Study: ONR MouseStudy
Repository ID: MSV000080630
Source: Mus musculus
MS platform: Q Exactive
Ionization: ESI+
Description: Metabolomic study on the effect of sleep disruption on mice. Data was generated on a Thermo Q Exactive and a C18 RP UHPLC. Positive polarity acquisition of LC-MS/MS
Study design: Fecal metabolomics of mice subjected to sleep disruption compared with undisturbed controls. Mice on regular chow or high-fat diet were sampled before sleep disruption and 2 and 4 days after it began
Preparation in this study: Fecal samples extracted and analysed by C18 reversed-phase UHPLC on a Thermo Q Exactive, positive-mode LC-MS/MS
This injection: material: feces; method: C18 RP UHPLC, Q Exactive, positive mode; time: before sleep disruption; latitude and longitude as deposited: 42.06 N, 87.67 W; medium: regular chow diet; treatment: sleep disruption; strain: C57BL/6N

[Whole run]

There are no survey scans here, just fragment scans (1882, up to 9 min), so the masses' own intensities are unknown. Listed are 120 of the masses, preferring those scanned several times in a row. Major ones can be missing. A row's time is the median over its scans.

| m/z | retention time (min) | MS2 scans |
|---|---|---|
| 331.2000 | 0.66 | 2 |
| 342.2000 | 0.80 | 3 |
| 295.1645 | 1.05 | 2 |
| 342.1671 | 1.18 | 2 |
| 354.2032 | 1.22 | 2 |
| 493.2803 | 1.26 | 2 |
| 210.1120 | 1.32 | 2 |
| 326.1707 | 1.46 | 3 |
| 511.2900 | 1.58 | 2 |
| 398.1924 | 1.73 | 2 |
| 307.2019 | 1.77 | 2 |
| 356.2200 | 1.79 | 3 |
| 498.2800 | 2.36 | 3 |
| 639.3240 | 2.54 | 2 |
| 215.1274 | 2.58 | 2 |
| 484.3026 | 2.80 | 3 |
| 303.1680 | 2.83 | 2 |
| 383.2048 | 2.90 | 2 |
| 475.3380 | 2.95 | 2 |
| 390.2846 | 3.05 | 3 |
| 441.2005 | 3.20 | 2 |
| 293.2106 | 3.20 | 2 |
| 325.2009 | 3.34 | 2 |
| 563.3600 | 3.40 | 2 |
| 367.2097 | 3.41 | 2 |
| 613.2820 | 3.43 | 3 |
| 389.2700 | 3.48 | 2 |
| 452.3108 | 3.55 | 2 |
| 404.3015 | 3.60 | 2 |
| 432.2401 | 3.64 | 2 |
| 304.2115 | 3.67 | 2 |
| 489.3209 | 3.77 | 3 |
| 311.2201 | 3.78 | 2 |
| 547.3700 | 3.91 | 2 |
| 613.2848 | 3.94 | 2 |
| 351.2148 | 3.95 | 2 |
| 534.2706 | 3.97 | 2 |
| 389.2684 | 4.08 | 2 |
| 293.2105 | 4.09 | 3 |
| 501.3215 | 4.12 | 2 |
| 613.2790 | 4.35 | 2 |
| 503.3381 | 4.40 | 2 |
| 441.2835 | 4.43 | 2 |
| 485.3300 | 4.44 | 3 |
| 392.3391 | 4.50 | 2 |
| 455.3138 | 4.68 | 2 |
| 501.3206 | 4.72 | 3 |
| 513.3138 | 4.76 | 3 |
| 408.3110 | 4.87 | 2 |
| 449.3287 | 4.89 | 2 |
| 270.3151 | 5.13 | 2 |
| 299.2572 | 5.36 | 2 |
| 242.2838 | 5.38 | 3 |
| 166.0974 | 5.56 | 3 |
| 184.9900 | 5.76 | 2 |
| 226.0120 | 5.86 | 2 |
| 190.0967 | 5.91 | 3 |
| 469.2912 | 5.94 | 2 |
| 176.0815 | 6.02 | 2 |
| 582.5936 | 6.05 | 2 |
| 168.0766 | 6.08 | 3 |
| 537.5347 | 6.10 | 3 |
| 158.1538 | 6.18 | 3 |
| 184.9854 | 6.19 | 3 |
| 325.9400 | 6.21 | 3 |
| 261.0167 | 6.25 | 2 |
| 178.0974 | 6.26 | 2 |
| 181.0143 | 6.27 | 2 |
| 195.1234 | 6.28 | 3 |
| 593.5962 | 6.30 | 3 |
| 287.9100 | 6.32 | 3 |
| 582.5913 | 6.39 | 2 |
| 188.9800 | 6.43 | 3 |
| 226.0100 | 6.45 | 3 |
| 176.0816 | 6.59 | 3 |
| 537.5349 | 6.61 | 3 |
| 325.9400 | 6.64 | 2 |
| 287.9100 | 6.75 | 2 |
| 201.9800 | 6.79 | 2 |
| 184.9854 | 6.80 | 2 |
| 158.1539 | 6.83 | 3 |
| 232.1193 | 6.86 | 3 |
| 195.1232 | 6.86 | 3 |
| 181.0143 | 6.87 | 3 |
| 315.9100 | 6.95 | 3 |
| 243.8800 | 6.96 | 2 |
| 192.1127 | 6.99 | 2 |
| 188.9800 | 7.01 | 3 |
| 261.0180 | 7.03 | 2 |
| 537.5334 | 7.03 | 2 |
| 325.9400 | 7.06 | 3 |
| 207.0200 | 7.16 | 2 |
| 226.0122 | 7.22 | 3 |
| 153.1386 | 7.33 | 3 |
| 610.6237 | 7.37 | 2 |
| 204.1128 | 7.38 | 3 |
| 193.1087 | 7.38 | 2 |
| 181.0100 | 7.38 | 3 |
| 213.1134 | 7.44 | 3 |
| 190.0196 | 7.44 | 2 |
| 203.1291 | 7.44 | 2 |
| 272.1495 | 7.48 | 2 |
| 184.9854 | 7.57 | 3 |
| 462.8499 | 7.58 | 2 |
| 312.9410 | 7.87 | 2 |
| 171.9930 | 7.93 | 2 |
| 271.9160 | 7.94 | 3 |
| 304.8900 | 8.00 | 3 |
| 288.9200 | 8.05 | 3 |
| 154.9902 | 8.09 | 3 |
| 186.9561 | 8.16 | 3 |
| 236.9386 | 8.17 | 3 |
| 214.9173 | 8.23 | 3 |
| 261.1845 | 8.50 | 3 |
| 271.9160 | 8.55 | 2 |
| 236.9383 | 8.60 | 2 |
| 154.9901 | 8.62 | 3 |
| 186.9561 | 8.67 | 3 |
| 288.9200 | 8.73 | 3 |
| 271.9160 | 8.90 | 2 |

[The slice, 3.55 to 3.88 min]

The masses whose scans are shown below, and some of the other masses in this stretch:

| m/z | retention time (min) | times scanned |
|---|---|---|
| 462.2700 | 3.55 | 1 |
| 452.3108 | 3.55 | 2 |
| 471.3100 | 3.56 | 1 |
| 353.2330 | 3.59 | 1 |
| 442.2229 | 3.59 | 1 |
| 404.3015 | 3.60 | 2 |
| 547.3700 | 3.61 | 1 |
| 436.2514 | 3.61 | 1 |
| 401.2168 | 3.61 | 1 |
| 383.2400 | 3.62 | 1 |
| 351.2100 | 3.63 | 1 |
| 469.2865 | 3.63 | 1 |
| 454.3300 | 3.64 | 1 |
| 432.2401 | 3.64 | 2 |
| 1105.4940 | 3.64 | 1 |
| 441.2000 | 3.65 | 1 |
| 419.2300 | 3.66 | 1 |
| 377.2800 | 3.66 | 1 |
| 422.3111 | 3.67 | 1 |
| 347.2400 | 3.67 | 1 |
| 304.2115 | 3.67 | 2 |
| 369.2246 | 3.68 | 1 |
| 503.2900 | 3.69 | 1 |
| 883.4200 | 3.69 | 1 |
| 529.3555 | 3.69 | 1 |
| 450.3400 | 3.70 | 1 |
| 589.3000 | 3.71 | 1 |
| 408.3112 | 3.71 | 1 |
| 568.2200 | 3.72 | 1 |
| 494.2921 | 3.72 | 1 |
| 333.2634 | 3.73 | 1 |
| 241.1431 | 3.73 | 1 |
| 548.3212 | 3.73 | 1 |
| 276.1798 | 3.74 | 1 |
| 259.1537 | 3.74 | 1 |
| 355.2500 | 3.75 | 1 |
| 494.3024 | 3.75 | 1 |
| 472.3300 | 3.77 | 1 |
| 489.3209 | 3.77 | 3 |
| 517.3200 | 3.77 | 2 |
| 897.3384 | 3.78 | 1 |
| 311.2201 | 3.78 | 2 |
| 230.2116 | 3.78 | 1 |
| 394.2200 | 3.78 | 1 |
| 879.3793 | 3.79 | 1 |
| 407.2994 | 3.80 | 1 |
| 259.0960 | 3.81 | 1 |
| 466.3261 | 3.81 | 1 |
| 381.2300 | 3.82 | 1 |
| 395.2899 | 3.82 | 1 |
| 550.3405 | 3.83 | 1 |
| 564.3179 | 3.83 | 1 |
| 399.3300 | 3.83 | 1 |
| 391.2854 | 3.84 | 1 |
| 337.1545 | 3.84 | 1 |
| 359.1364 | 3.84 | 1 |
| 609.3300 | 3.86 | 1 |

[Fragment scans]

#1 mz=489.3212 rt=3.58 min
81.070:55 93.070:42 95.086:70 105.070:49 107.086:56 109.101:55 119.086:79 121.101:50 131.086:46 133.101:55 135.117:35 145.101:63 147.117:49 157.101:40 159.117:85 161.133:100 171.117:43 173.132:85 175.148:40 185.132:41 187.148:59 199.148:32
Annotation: By mass alone: 173.132 C13H17+, 161.133 C12H17+, 159.117 C12H15+, 157.101 C12H13+, 147.117 C11H15+, 145.101 C11H13+, 135.117 C10H15+, 133.101 C10H13+, 131.086 C10H11+, 119.086 C9H11+, 109.101 C8H13+, 107.086 C8H11+, 105.070 C8H9+, 95.086 C7H11+, 93.070 C7H9+, 81.070 C6H9+.

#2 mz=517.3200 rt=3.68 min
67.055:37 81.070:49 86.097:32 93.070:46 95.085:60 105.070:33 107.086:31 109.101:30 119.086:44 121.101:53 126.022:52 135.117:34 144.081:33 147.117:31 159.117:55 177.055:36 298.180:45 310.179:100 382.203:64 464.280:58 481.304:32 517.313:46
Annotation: By mass alone: 159.117 C12H15+, 147.117 C11H15+, 144.081 C10H10N+, 135.117 C10H15+, 119.086 C9H11+, 109.101 C8H13+, 107.086 C8H11+, 105.070 C8H9+, 95.085 C7H11+, 93.070 C7H9+, 86.097 C5H12N+, 81.070 C6H9+, 67.055 C5H7+.

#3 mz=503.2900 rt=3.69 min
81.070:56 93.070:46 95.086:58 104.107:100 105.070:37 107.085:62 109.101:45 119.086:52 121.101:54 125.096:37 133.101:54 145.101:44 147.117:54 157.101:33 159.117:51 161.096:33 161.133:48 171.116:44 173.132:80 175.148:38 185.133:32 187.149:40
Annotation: By mass alone: 173.132 C13H17+, 161.133 C12H17+, 159.117 C12H15+, 157.101 C12H13+, 147.117 C11H15+, 145.101 C11H13+, 133.101 C10H13+, 119.086 C9H11+, 109.101 C8H13+, 107.085 C8H11+, 105.070 C8H9+, 104.107 C5H14NO+, 95.086 C7H11+, 93.070 C7H9+, 81.070 C6H9+.

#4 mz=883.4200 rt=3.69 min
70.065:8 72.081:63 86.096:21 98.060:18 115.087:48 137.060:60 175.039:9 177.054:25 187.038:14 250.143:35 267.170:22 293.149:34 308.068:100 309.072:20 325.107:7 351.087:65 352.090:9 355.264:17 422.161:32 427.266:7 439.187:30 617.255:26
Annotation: By mass alone: 115.087 C5H11N2O+, 86.096 C5H12N+, 72.081 C4H10N+, 70.065 C4H8N+.

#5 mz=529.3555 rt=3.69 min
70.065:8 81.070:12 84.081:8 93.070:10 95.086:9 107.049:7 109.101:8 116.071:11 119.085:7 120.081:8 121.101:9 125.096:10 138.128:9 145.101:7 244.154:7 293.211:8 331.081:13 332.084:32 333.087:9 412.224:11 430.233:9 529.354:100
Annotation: By mass alone: 145.101 C11H13+, 138.128 C9H16N+, 120.081 C8H10N+, 119.085 C9H11+, 116.071 C5H10NO2+, 109.101 C8H13+, 95.086 C7H11+, 93.070 C7H9+, 84.081 C5H10N+, 81.070 C6H9+, 70.065 C4H8N+.

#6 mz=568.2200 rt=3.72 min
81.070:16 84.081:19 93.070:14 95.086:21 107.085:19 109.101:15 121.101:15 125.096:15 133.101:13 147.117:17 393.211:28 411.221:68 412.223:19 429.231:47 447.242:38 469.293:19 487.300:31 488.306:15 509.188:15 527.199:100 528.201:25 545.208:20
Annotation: Formula candidates: C27H38NO10S+, score 0.13. By mass alone: 147.117 C11H15+, 133.101 C10H13+, 109.101 C8H13+, 107.085 C8H11+, 95.086 C7H11+, 93.070 C7H9+, 84.081 C5H10N+, 81.070 C6H9+.

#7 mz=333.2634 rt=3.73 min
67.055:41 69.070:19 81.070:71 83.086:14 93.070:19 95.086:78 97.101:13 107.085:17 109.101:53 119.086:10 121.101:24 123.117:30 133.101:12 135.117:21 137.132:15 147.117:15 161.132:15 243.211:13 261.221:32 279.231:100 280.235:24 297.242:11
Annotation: Likely formula C18H36O5 ([M+H]+, ion C18H37O5+). Confidence 0.97. Likely class: Fatty Acyls.
Fragment ions: 67.055: C5H7+ | 69.070: C5H9+ | 81.070: C6H9+ | 83.086: C6H11+ | 93.070: C7H9+ | 95.086: C7H11+ | 97.101: C7H13+ | 107.085: C8H11+ | 109.101: C8H13+ | 119.086: C9H11+ | 123.117: C9H15+ | 133.101: C10H13+ | 135.117: C10H15+ | 137.132: C10H17+ | 147.117: C11H15+ | 161.132: C12H17+ | 243.211: C18H27+ | 261.221: C18H29O+ | 279.231: C18H31O2+ loss of 3 H2O | 297.242: C18H33O3+ loss of 2 H2O
Possible structures for C18H36O5 [M+H]+ (probability): CCCCCC(O)C(O)CC(O)CCCCCCCCC(=O)O (in silico), p=0.05 | 9,10,13-trihydroxystearic acid, CCCCCC(O)CCC(O)C(O)CCCCCCCC(=O)O, p=0.04 | 9,12,13-trihydroxyoctadecanoic acid, CCCCCC(O)C(O)CCC(O)CCCCCCCC(=O)O (in silico), p=0.03 | not listed, p=0.88

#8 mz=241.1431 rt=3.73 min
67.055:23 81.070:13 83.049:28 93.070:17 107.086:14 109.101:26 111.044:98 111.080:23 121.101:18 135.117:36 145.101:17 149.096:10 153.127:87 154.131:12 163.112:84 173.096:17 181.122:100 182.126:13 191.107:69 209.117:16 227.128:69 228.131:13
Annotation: Likely formula C13H20O4 ([M+H]+, ion C13H21O4+). Confidence 0.71.
Fragment ions: 67.055: C5H7+ loss of C8H14O4 | 81.070: C6H9+ loss of C7H12O4 | 83.049: C5H7O+ loss of C8H14O3 | 93.070: C7H9+ loss of C6H12O4 | 107.086: C8H11+ loss of C5H10O4 | 109.101: C8H13+ loss of C5H8O4 | 111.044: C6H7O2+ loss of C7H14O2 | 111.080: C7H11O+ loss of C6H10O3 | 135.117: C10H15+ loss of C3H6O4 | 145.101: C11H13+ | 149.096: C10H13O+ loss of C3H8O3 | 153.127: C10H17O+ loss of C3H4O3 | 163.112: C11H15O+ loss of C2H6O3 | 173.096: C12H13O+ | 181.122: C11H17O2+ loss of C2H4O2 | 191.107: C12H15O2+ | 209.117: C12H17O3+ loss of CH4O | 227.128: C12H19O4+ loss of CH2
Possible structures for C13H20O4 [M+H]+ (probability): methyl 7-(3-hydroxy-5-oxocyclopenten-1-yl)heptanoate, COC(=O)CCCCCCC1=CC(O)CC1=O, p=0.09 | methyl 7-(2,5-dioxocyclopentyl)heptanoate, COC(=O)CCCCCCC1C(=O)CCC1=O, p=0.09 | methyl 7-(2-methyl-5-oxo-2H-furan-4-yl)heptanoate, COC(=O)CCCCCCC1=CC(C)OC1=O, p=0.04 | methyl 7-(4-hydroxy-5-oxocyclopenten-1-yl)heptanoate, COC(=O)CCCCCCC1=CCC(O)C1=O, p=0.04 | not listed, p=0.74

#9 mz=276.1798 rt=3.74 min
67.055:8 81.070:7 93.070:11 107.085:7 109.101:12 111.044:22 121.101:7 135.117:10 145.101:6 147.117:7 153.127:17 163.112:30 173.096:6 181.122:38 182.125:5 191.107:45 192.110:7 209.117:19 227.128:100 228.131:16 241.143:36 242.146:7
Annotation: Level 3: related to the [M+NH4]+ ion of 4-Oxododecanedioic acid, O=C(O)CCCCCCCC(=O)CCC(=O)O, with +CH2 (+14.0157 Da). So [M+NH4]+ of C13H22O5. Probably one more CH2 (methylated form or homolog); the site is not known. The scaffold is a hypothesis.
Fragment ions: 93.070: C7H9+ | 107.085: C8H11+ | 109.101: C8H13+ loss of C5H13NO5 | 111.044: C6H7O2+ | 135.117: C10H15+ | 145.101: C11H13+ | 147.117: C11H15+ | 153.127: C10H17O+ loss of C3H9NO4 | 163.112: C11H15O+ | 173.096: C12H13O+ | 181.122: C11H17O2+ | 191.107: C12H15O2+ | 209.117: C12H17O3+ | 227.128: C12H19O4+ | 241.143: C13H21O4+ loss of H2O + NH3

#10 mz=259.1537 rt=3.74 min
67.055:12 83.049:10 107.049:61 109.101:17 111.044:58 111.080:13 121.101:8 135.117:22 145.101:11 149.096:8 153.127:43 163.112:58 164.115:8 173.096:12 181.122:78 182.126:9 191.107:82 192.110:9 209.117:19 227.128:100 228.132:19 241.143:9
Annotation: Comes out with scan 9, and the two masses fit one molecule, C13H22O5, as [M+NH4]+ there and [M+H]+ here. The ion is then C13H23O5+.
Fragment ions: 67.055: C5H7+ loss of C8H16O5 | 83.049: C5H7O+ loss of C8H16O4 | 107.049: C7H7O+ | 109.101: C8H13+ loss of C5H10O5 | 111.044: C6H7O2+ loss of C7H16O3 | 111.080: C7H11O+ loss of C6H12O4 | 135.117: C10H15+ loss of C3H8O5 | 145.101: C11H13+ | 149.096: C10H13O+ | 153.127: C10H17O+ loss of C3H6O4 | 163.112: C11H15O+ | 173.096: C12H13O+ | 181.122: C11H17O2+ loss of C2H6O3 | 191.107: C12H15O2+ | 209.117: C12H17O3+ | 227.128: C12H19O4+ loss of CH4O | 241.143: C13H21O4+ loss of H2O

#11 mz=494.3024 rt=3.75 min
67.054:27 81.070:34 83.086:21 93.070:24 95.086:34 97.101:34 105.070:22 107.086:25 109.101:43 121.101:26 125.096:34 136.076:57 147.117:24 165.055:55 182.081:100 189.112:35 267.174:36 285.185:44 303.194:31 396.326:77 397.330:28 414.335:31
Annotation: Formula candidates: C27H45NO5P+, score 0.15. Precursor loses HPO3 to 414.335, H3PO4 to 396.326. By mass alone: 147.117 C11H15+, 109.101 C8H13+, 107.086 C8H11+, 105.070 C8H9+, 97.101 C7H13+, 95.086 C7H11+, 93.070 C7H9+, 83.086 C6H11+, 81.070 C6H9+, 67.054 C5H7+.

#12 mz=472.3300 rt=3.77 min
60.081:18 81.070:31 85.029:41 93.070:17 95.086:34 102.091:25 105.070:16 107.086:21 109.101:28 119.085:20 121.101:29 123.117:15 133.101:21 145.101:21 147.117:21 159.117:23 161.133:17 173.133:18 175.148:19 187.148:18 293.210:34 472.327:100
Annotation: Composition C25H46NO7+; not identified further. Confidence 0.99. Likely class: Fatty Acyls.
Fragment ions: 60.081: C3H10N+ | 81.070: C6H9+ | 85.029: C4H5O2+ | 93.070: C7H9+ | 95.086: C7H11+ | 102.091: C5H12NO+ | 105.070: C8H9+ | 107.086: C8H11+ | 109.101: C8H13+ | 119.085: C9H11+ | 123.117: C9H15+ | 133.101: C10H13+ | 145.101: C11H13+ | 147.117: C11H15+ | 159.117: C12H15+ | 161.133: C12H17+ | 173.133: C13H17+ | 175.148: C13H19+ | 187.148: C14H19+ | 293.210: C18H29O3+ loss of C7H17NO4 | 472.327: C25H46NO7+ precursor

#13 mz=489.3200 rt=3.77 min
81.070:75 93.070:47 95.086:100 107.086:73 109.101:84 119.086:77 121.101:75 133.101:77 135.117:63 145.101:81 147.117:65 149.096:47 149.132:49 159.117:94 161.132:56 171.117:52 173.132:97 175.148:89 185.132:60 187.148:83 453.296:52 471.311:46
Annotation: Likely formula C29H44O6 ([M+H]+, ion C29H45O6+). Confidence 0.76.
Fragment ions: 81.070: C6H9+ | 93.070: C7H9+ | 95.086: C7H11+ | 107.086: C8H11+ | 109.101: C8H13+ | 119.086: C9H11+ | 133.101: C10H13+ | 135.117: C10H15+ | 145.101: C11H13+ | 147.117: C11H15+ | 149.096: C10H13O+ | 149.132: C11H17+ | 159.117: C12H15+ | 161.132: C12H17+ | 171.117: C13H15+ | 173.132: C13H17+ | 175.148: C13H19+ | 185.132: C14H17+ | 187.148: C14H19+ | 453.296: C29H41O4+ loss of 2 H2O | 471.311: C29H43O5+ loss of H2O
Possible structures for C29H44O6 [M+H]+ (probability): CC1(C)CCC2(C(=O)O)CCC3=C(CCC4C3(C)CCC3C4(C)CC(O)C(O)C3(C)C(=O)O)C2C1, p=0.16 | not listed, p=0.84

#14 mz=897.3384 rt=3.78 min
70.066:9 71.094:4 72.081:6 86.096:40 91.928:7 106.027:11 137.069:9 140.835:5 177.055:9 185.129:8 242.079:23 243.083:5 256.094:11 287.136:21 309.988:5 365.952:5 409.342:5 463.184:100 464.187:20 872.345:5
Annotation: By mass alone: 86.096 C5H12N+, 72.081 C4H10N+, 70.066 C4H8N+.

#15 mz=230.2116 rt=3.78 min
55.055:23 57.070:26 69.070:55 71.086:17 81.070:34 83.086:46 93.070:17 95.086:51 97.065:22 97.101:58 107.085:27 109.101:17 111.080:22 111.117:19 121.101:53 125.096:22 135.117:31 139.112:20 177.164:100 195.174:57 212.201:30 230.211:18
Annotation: Composition C13H28NO2+; not identified further. Confidence 0.99. Likely class: Fatty Acyls.
Fragment ions: 55.055: C4H7+ loss of C9H21NO2 | 57.070: C4H9+ loss of C9H19NO2 | 69.070: C5H9+ loss of C8H19NO2 | 71.086: C5H11+ loss of C8H17NO2 | 81.070: C6H9+ | 83.086: C6H11+ loss of C7H17NO2 | 93.070: C7H9+ | 95.086: C7H11+ | 97.065: C6H9O+ | 97.101: C7H13+ loss of C6H15NO2 | 107.085: C8H11+ | 109.101: C8H13+ | 111.080: C7H11O+ | 111.117: C8H15+ loss of C5H13NO2 | 125.096: C8H13O+ | 135.117: C10H15+ | 177.164: C13H21+ loss of 2 H2O + NH3 | 195.174: C13H23O+ loss of H2O + NH3 | 212.201: C13H26NO+ loss of H2O | 230.211: C13H28NO2+ precursor

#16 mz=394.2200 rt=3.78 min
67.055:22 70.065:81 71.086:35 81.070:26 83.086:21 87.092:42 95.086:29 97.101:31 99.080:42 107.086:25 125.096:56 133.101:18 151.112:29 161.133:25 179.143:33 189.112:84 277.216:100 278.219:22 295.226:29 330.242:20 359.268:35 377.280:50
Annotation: By mass alone: 161.133 C12H17+, 133.101 C10H13+, 107.086 C8H11+, 97.101 C7H13+, 95.086 C7H11+, 87.092 C4H11N2+, 83.086 C6H11+, 81.070 C6H9+, 71.086 C5H11+, 70.065 C4H8N+, 67.055 C5H7+.

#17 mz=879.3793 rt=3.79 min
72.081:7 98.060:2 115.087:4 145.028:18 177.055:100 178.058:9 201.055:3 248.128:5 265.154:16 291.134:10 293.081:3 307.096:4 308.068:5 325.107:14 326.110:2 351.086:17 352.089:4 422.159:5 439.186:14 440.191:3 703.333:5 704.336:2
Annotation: Likely formula C48H54N4O12 ([M+H]+, ion C48H55N4O12+). Confidence 0.89.
Fragment ions: 72.081: C4H10N+ | 145.028: C9H5O2+ | 177.055: C10H9O3+ | 248.128: C14H18NO3+ | 265.154: C14H21N2O3+ | 291.134: C15H19N2O4+ | 308.068: C16H10N3O4+

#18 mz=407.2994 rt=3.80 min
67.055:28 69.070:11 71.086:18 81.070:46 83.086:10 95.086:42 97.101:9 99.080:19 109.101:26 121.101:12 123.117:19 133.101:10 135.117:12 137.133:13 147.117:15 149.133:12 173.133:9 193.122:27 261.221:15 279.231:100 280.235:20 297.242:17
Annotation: Likely formula C21H42O7 ([M+H]+, ion C21H43O7+). Confidence 0.76.
Fragment ions: 67.055: C5H7+ | 69.070: C5H9+ | 71.086: C5H11+ | 81.070: C6H9+ | 83.086: C6H11+ | 95.086: C7H11+ | 97.101: C7H13+ | 99.080: C6H11O+ | 109.101: C8H13+ | 123.117: C9H15+ | 133.101: C10H13+ | 135.117: C10H15+ | 137.133: C10H17+ | 147.117: C11H15+ | 149.133: C11H17+ | 173.133: C13H17+ | 193.122: C12H17O2+ | 261.221: C18H29O+ | 279.231: C18H31O2+ | 297.242: C18H33O3+

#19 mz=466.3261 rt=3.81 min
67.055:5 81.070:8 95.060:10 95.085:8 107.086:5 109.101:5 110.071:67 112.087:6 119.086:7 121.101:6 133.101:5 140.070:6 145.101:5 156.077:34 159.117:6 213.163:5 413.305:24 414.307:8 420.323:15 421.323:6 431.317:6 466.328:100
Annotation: Ion formula probably C25H44N3O5+. Confidence 0.53.
Fragment ions: 67.055: C5H7+ | 81.070: C6H9+ | 95.060: C5H7N2+ | 95.085: C7H11+ | 107.086: C8H11+ | 109.101: C8H13+ | 110.071: C5H8N3+ | 112.087: C5H10N3+ | 119.086: C9H11+ | 133.101: C10H13+ | 140.070: C7H10NO2+ | 145.101: C11H13+ | 156.077: C6H10N3O2+ | 159.117: C12H15+ | 213.163: C16H21+ | 420.323: C24H42N3O3+ loss of CH2O2 | 466.328: C25H44N3O5+ precursor
Possible structures for C25H43N3O5 [M+H]+ (probability): O=C(O)CCCCCCCCCCCCCCCCCC(=O)NC(Cc1cnc[nH]1)C(=O)O (in silico), p=0.10 | not listed, p=0.90

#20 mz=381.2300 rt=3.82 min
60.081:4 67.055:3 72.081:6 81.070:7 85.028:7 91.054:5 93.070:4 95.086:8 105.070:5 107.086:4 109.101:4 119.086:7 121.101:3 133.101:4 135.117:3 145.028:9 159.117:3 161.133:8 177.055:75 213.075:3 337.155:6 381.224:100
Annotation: Ion formula probably C21H33O6+. This spectrum alone may not be enough to confirm it. Confidence 0.54.
Fragment ions: 67.055: C5H7+ | 81.070: C6H9+ | 85.028: C4H5O2+ | 91.054: C7H7+ | 93.070: C7H9+ | 95.086: C7H11+ | 105.070: C8H9+ | 107.086: C8H11+ | 109.101: C8H13+ | 119.086: C9H11+ | 133.101: C10H13+ | 145.028: C9H5O2+ | 161.133: C12H17+ | 177.055: C10H9O3+ | 381.224: C21H33O6+ precursor

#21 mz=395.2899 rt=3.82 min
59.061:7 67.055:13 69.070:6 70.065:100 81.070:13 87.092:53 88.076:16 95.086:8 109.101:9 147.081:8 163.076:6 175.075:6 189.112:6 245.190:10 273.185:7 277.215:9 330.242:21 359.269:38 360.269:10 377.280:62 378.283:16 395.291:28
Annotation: Likely formula C22H38N2O4 ([M+H]+, ion C22H39N2O4+). Confidence 0.83.
Fragment ions: 59.061: C2H7N2+ | 67.055: C5H7+ | 69.070: C5H9+ | 70.065: C4H8N+ | 81.070: C6H9+ | 87.092: C4H11N2+ | 88.076: C4H10NO+ | 95.086: C7H11+ | 109.101: C8H13+ | 147.081: C10H11O+ | 163.076: C10H11O2+ | 175.075: C11H11O2+ | 189.112: C9H17O4+ | 245.190: C17H25O+ loss of C5H14N2O3 | 277.215: C18H29O2+ loss of C4H10N2O2 | 330.242: C21H32NO2+ | 359.269: C22H35N2O2+ loss of 2 H2O | 377.280: C22H37N2O3+ loss of H2O | 395.291: C22H39N2O4+ precursor

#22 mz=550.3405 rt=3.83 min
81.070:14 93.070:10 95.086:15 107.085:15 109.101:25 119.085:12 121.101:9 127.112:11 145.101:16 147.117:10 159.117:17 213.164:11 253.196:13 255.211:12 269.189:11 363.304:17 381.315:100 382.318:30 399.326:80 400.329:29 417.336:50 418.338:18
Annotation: Likely formula C27H48O8S ([M+NH4]+, ion C27H52NO8S+). Confidence 0.95. Likely class: Steroids and steroid derivatives.
Fragment ions: 81.070: C6H9+ | 93.070: C7H9+ | 95.086: C7H11+ | 107.085: C8H11+ | 109.101: C8H13+ | 119.085: C9H11+ | 127.112: C8H15O+ | 145.101: C11H13+ | 147.117: C11H15+ | 159.117: C12H15+ | 213.164: C16H21+ | 253.196: C19H25+ | 255.211: C19H27+ | 269.189: C19H25O+ | 399.326: C24H47O2S+ loss of C3H5NO6 | 417.336: C24H49O3S+ loss of C3H3NO5
Possible structures for C27H48O8S [M+NH4]+ (probability): CC(CCCC(C)(O)COS(=O)(=O)O)C1CCC2C3C(O)CC4CC(O)CCC4(C)C3CC(O)C12C, p=0.14 | 5b-Cyprinol sulfate, CC(CCCC(CO)COS(=O)(=O)O)C1CCC2C3C(O)CC4CC(O)CCC4(C)C3CC(O)C12C, p=0.06 | CC(CO)C(CCC(C)C1CCC2C3C(O)CC4CC(O)CCC4(C)C3CC(O)C12C)OS(=O)(=O)O (in silico), p=0.03 | not listed, p=0.77

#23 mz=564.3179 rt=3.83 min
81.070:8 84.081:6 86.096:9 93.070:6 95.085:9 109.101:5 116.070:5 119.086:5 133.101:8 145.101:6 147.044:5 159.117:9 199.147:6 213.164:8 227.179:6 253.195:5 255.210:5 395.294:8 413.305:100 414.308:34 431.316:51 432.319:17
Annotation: Likely formula C27H46O9S ([M+NH4]+, ion C27H50NO9S+). Confidence 0.97. Likely class: Steroids and steroid derivatives.
Fragment ions: 81.070: C6H9+ | 93.070: C7H9+ | 95.085: C7H11+ | 109.101: C8H13+ | 119.086: C9H11+ | 133.101: C10H13+ | 145.101: C11H13+ | 147.044: C9H7O2+ | 159.117: C12H15+ | 199.147: C15H19+ | 213.164: C16H21+ | 227.179: C17H23+ | 253.195: C19H25+ | 255.210: C19H27+ | 413.305: C24H45O3S+ loss of C3H5NO6 | 431.316: C24H47O4S+ loss of C3H3NO5

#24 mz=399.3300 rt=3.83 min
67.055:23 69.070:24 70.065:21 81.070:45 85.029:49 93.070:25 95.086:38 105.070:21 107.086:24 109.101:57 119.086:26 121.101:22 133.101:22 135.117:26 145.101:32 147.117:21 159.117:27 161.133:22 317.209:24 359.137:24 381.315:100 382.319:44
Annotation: By mass alone: 161.133 C12H17+, 159.117 C12H15+, 147.117 C11H15+, 145.101 C11H13+, 135.117 C10H15+, 119.086 C9H11+, 109.101 C8H13+, 107.086 C8H11+, 105.070 C8H9+, 95.086 C7H11+, 93.070 C7H9+, 85.029 C4H5O2+, 81.070 C6H9+, 70.065 C4H8N+, 69.070 C5H9+, 67.055 C5H7+.

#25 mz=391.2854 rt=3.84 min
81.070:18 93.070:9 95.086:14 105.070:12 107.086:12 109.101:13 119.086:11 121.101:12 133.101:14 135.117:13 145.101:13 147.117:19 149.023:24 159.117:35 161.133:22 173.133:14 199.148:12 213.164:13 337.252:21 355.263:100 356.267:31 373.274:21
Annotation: Likely cholic acid, CC(CCC(=O)O)C1CCC2C3C(O)CC4CC(O)CCC4(C)C3CC(O)C12C or a close isomer (C24H40O5, [M+H-H2O]+). Confidence 0.73. Likely class: Steroids and steroid derivatives.
Fragment ions: 81.070: C6H9+ | 93.070: C7H9+ | 95.086: C7H11+ | 105.070: C8H9+ | 107.086: C8H11+ | 109.101: C8H13+ | 119.086: C9H11+ | 133.101: C10H13+ | 135.117: C10H15+ | 145.101: C11H13+ | 147.117: C11H15+ | 149.023: C8H5O3+ | 159.117: C12H15+ | 161.133: C12H17+ | 173.133: C13H17+ | 199.148: C15H19+ loss of C9H20O4 | 213.164: C16H21+ loss of C8H18O4 | 337.252: C24H33O+ loss of 3 H2O | 355.263: C24H35O2+ loss of 2 H2O | 373.274: C24H37O3+ loss of H2O
Possible structures (probability): cholic acid, CC(CCC(=O)O)C1CCC2C3C(O)CC4CC(O)CCC4(C)C3CC(O)C12C as [M+H-H2O]+, p=0.35 | CC(CCC(=O)O)C1CCC2C3CCC4CC(O)CCC4(C)C34OC4CC12C as [M+H]+, p=0.04 | 3beta-Hydroxy-11-oxo-5beta-cholan-24-oic Acid, CC(CCC(=O)O)C1CCC2C3CCC4CC(O)CCC4(C)C3C(=O)CC12C as [M+H]+, p=0.04 | CC(CCC(=O)O)C1CCC2C3C(O)CC4CC(O)CCC4(C)C3C(O)CC12C as [M+H-H2O]+, p=0.04 | 3alpha,12alpha,15alpha-Trihydroxy-5beta-cholan-24-oic Acid, CC(CCC(=O)O)C1CC(O)C2C3CCC4CC(O)CCC4(C)C3CC(O)C12C as [M+H-H2O]+, p=0.04 | not listed, p=0.49

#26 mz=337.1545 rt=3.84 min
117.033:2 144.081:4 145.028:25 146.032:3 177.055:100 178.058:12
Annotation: [M+H]+ of C20H20N2O3, probably COc1cc(C=CC(=O)NCCc2c[nH]c3ccccc23)ccc1O. Confidence 0.76.
Fragment ions: 145.028: C9H5O2+ loss of C11H16N2O | 177.055: C10H9O3+ feruloyl acylium
Possible structures for C20H20N2O3 [M+H]+ (probability): COc1cc(C=CC(=O)NCCc2c[nH]c3ccccc23)ccc1O, p=0.76 | not listed, p=0.24

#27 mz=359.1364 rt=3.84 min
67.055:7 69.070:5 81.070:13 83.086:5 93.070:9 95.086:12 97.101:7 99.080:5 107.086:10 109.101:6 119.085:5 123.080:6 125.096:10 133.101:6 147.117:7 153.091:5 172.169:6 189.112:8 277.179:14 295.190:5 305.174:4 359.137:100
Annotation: Elutes with scan 26, and together they fit one molecule, C20H20N2O3, as [M+H]+ there and [M+Na]+ here. So this ion is probably C20H20N2NaO3+.
Fragment ions: 67.055: C5H7+ | 69.070: C5H9+ | 81.070: C6H9+ | 83.086: C6H11+ | 93.070: C7H9+ | 95.086: C7H11+ | 97.101: C7H13+ | 99.080: C6H11O+ | 107.086: C8H11+ | 109.101: C8H13+ | 119.085: C9H11+ | 123.080: C8H11O+ | 125.096: C8H13O+ | 133.101: C10H13+ | 147.117: C11H15+ | 153.091: C9H13O2+ | 359.137: C20H20N2NaO3+ precursor

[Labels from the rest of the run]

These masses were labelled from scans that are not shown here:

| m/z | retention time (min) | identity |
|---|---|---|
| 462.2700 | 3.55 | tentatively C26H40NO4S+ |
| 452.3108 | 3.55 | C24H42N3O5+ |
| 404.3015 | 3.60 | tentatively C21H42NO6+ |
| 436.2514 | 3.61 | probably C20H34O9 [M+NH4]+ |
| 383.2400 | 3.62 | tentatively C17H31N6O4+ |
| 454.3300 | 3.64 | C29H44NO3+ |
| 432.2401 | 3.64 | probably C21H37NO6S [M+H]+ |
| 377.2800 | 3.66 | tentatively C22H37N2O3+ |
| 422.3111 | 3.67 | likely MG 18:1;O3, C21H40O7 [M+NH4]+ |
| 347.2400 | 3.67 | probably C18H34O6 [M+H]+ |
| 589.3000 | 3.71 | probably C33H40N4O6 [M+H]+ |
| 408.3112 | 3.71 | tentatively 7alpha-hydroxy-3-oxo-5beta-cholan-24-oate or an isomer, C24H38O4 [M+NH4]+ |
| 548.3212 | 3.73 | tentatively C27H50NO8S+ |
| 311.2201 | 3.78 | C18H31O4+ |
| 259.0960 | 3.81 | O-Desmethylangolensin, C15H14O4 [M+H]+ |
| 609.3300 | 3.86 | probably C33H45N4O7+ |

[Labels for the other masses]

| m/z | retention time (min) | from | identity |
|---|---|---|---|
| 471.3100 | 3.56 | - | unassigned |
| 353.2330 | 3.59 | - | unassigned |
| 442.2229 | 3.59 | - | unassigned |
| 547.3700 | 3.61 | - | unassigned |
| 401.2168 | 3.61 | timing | probably [M+H-H2O]+ of the molecule that gives 436.2514 (C20H34O9) |
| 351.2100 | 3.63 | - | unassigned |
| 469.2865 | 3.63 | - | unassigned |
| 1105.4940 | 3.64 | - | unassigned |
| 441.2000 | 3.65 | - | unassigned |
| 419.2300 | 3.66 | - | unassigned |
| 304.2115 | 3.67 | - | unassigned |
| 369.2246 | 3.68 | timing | probably [M+Na]+ of the molecule that gives 347.2400 (C18H34O6) |
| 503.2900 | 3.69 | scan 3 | unassigned |
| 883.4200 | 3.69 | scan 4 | unassigned |
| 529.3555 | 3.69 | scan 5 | unassigned |
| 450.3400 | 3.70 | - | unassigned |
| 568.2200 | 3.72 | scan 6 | unassigned |
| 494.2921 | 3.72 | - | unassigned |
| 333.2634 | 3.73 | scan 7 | probably C18H36O5 [M+H]+ |
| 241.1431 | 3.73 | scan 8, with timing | probably [M+H-H2O]+ of the molecule that gives 259.1537 (C13H22O5) |
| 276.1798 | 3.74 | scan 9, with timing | probably [M+NH4]+ of the molecule that gives 259.1537 (C13H22O5) |
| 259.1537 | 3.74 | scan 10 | probably C13H22O5 [M+H]+ |
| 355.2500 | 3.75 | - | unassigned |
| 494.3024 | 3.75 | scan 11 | unassigned |
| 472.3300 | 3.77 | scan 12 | C25H46NO7+ |
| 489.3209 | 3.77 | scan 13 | probably C29H44O6 [M+H]+ |
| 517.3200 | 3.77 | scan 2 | unassigned |
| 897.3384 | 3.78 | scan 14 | unassigned |
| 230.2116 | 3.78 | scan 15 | C13H28NO2+ |
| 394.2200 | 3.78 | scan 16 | unassigned |
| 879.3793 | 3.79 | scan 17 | probably C48H54N4O12 [M+H]+ |
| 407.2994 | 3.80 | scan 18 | probably C21H42O7 [M+H]+ |
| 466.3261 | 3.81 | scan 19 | tentatively C25H44N3O5+ |
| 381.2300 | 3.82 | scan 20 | tentatively C21H33O6+ |
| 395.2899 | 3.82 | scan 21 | probably C22H38N2O4 [M+H]+ |
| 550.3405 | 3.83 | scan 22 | probably C27H48O8S [M+NH4]+ |
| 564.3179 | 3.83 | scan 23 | probably C27H46O9S [M+NH4]+ |
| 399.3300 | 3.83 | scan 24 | unassigned |
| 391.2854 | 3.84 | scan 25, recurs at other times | likely cholic acid or an isomer, C24H40O5 [M+H-H2O]+ (perhaps background, or a peak's tail) |
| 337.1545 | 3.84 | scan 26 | likely COc1cc(C=CC(=O)NCCc2c[nH]c3ccccc23)ccc1O, C20H20N2O3 [M+H]+ |
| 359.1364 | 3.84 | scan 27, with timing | probably [M+Na]+ of the molecule that gives 337.1545 (likely COc1cc(C=CC(=O)NCCc2c[nH]c3ccccc23)ccc1O) |

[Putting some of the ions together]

- At 3.61 min, 2 masses probably come from one molecule, C20H34O9: 436.2514 [M+NH4]+ and 401.2168 [M+H-H2O]+.
- At 3.67 min, 2 masses probably come from one molecule, C18H34O6: 347.2400 [M+H]+ and 369.2246 [M+Na]+.
- At 3.74 min, 3 masses probably come from one molecule, C13H22O5: 259.1537 [M+H]+, 276.1798 [M+NH4]+ and 241.1431 [M+H-H2O]+.
- At 3.84 min, 2 masses probably come from one molecule, likely COc1cc(C=CC(=O)NCCc2c[nH]c3ccccc23)ccc1O (C20H20N2O3): 337.1545 [M+H]+ and 359.1364 [M+Na]+.